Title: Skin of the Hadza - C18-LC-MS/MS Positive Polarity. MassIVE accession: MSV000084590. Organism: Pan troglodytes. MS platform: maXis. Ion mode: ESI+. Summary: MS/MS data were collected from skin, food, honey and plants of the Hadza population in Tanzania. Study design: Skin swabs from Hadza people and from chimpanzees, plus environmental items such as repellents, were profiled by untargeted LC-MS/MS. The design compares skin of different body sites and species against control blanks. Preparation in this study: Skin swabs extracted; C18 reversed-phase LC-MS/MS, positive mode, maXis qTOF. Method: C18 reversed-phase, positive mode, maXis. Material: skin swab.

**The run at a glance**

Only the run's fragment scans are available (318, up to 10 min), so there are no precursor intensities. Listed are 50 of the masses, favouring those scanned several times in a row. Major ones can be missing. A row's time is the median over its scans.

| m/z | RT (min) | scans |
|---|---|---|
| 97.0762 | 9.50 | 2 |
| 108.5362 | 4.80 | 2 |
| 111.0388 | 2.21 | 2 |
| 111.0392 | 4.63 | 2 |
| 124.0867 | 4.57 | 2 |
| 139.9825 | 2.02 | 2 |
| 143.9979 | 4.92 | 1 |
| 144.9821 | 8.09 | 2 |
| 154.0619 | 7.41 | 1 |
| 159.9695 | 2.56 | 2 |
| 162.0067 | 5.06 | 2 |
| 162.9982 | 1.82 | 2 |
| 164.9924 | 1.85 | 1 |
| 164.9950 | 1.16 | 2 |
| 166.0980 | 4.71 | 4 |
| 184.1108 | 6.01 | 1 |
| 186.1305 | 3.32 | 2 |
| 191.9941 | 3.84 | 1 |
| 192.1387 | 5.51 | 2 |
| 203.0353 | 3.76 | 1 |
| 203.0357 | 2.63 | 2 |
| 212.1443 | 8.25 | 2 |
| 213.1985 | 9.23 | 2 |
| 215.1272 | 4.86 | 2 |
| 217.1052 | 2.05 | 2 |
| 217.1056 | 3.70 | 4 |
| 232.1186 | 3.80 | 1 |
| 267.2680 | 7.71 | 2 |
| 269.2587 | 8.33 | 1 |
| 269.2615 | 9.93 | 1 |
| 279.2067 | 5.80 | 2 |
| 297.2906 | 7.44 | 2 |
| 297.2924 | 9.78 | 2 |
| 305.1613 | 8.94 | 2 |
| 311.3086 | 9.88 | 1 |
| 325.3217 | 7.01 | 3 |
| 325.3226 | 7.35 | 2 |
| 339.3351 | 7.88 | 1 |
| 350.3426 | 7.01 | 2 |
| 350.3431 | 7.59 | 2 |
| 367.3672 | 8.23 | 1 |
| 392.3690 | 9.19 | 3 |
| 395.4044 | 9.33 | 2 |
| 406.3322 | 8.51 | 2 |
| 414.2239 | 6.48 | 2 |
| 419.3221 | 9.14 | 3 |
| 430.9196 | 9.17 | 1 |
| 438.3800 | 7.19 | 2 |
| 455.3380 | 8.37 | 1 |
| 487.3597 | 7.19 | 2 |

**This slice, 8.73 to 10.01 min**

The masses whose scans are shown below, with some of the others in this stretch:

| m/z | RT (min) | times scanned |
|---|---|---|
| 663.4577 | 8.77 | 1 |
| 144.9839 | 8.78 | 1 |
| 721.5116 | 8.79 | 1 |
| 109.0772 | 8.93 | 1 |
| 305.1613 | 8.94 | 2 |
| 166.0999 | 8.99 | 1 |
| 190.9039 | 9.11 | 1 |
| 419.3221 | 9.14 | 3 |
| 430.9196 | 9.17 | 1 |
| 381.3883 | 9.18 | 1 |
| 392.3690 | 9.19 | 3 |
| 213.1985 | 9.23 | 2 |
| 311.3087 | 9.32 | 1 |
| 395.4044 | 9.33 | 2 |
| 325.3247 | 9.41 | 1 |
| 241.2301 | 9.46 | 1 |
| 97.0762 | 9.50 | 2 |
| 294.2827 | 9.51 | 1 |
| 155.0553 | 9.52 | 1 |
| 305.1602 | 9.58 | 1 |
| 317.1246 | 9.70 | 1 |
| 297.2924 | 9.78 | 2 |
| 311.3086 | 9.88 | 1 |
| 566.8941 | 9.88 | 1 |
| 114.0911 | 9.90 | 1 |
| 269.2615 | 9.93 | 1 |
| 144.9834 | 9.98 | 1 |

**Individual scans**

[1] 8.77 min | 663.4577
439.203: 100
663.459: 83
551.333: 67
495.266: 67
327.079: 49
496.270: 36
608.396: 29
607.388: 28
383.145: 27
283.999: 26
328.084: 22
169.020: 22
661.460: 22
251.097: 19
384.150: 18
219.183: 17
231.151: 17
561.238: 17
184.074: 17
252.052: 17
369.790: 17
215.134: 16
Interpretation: [M+H]+ of C42H63O4P; best candidate, uncertain: Tris(2,4-di-tert-butylphenyl)phosphate, CC(C)(C)c1ccc(OP(=O)(Oc2ccc(C(C)(C)C)cc2C(C)(C)C)Oc2ccc(C(C)(C)C)cc2C(C)(C)C)c(C(C)(C)C)c1. (p = 0.50).
Chance of each structure for C42H63O4P [M+H]+: Tris(2,4-di-tert-butylphenyl)phosphate, CC(C)(C)c1ccc(OP(=O)(Oc2ccc(C(C)(C)C)cc2C(C)(C)C)Oc2ccc(C(C)(C)C)cc2C(C)(C)C)c(C(C)(C)C)c1, p=50% | tris(3,4-ditert-butylphenyl) phosphate, CC(C)(C)c1ccc(OP(=O)(Oc2ccc(C(C)(C)C)c(C(C)(C)C)c2)Oc2ccc(C(C)(C)C)c(C(C)(C)C)c2)cc1C(C)(C)C, p=5% | tris(2,5-ditert-butylphenyl) phosphate, CC(C)(C)c1ccc(C(C)(C)C)c(OP(=O)(Oc2cc(C(C)(C)C)ccc2C(C)(C)C)Oc2cc(C(C)(C)C)ccc2C(C)(C)C)c1, p=4% | tris(3,5-ditert-butylphenyl) phosphate, CC(C)(C)c1cc(OP(=O)(Oc2cc(C(C)(C)C)cc(C(C)(C)C)c2)Oc2cc(C(C)(C)C)cc(C(C)(C)C)c2)cc(C(C)(C)C)c1, p=4% | tris(2,3-ditert-butylphenyl) phosphate, CC(C)(C)c1cccc(OP(=O)(Oc2cccc(C(C)(C)C)c2C(C)(C)C)Oc2cccc(C(C)(C)C)c2C(C)(C)C)c1C(C)(C)C, p=4% | something else, p=33%
Peak assignments: 663.459: C42H64O4P+ (precursor) | 607.388: C38H56O4P+ (C4H8 lost) | 551.333: C34H48O4P+ (C8H16 lost) | 495.266: C30H40O4P+ (C12H24 lost) | 439.203: C26H32O4P+

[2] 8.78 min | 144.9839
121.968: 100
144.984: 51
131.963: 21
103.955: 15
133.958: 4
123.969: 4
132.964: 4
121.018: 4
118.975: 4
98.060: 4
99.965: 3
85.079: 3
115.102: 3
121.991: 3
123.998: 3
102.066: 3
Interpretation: Likely iron adduct ion: FeC3H7NO2+. A better scan would help confirm this. (p = 0.91)

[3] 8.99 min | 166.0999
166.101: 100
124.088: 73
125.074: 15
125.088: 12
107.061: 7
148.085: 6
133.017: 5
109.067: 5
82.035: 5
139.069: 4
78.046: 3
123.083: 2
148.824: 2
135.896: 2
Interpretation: Ranked ion formulas (unconfirmed): C6H17NO2P+ 0.12.

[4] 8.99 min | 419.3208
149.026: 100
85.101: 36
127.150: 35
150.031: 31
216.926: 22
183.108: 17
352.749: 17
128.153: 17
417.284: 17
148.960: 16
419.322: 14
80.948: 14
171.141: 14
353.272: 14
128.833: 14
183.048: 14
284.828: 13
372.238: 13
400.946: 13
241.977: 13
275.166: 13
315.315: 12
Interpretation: Best ion formula, uncertain: C26H43O4+. A better scan would help confirm this. Some main peaks are unassigned, so the spectrum may be mixed.

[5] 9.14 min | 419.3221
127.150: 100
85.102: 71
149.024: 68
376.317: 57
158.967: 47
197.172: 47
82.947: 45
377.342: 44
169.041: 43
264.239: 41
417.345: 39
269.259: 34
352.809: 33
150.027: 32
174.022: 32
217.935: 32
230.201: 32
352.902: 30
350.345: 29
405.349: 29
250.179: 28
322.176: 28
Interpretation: Neutral losses: HNCO to 376.317. Fragments with one fitting formula: 127.150 C9H19+, 85.102 C6H13+.

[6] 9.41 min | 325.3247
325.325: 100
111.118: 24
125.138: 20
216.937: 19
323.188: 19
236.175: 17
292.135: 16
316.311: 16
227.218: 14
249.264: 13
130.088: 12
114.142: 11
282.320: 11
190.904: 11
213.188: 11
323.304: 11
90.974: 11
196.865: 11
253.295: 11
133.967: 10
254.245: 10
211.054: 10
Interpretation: Neutral losses: HNCO to 282.320. Fragments with one fitting formula: 111.118 C8H15+.

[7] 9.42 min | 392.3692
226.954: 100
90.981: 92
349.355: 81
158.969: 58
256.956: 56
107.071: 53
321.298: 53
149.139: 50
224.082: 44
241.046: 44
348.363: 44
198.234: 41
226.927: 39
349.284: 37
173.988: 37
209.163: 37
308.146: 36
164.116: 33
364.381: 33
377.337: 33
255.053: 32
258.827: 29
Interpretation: Fragments with one fitting formula: 149.139 C5H17N4O+, 107.071 C4H11O3+.

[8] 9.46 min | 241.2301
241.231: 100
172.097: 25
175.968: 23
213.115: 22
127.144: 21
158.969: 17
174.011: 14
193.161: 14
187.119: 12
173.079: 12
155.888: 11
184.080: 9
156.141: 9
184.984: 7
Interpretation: Best ion formula, uncertain: C14H29N2O+. A better scan would help confirm this. Some main peaks are unassigned, so the spectrum may be mixed.

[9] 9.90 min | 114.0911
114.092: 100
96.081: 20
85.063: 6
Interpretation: Ion C6H12NO+, likely [M+H]+ of C6H11NO; structure open. A better scan would help confirm this. (p = 0.82).
Peak assignments: 114.092: C6H12NO+ (precursor) | 96.081: C6H10N+ (H2O lost)

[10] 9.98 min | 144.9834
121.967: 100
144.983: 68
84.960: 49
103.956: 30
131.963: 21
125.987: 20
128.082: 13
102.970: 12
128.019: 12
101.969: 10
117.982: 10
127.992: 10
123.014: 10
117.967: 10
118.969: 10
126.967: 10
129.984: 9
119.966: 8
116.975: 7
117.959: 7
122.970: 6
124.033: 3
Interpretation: Likely inorganic or metal-containing ion. A better scan would help confirm this. (p = 0.73)

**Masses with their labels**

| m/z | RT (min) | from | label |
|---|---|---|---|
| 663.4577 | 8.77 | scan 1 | tentatively Tris(2,4-di-tert-butylphenyl)phosphate, C42H63O4P [M+H]+, usually a lab contaminant |
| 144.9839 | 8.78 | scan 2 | probably an iron adduct ion |
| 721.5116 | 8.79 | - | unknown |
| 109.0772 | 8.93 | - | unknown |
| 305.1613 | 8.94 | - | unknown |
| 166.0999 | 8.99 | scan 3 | unknown |
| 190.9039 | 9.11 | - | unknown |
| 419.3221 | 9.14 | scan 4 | tentatively C26H43O4+ (the spectrum may be mixed) |
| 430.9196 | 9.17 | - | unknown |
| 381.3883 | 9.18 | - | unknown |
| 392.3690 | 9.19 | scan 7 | unknown |
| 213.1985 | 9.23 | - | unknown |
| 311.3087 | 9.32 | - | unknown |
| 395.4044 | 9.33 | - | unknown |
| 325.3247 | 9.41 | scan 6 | unknown |
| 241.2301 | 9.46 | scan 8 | tentatively C14H29N2O+ (the spectrum may be mixed) |
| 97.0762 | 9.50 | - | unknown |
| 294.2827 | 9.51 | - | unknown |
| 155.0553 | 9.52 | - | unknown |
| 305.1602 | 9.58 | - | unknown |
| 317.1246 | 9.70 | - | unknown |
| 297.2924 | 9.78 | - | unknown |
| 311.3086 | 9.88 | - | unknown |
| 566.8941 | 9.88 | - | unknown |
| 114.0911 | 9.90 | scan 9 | probably C6H11NO [M+H]+ |
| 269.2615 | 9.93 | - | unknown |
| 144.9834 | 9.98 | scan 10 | probably an inorganic or metal-containing ion |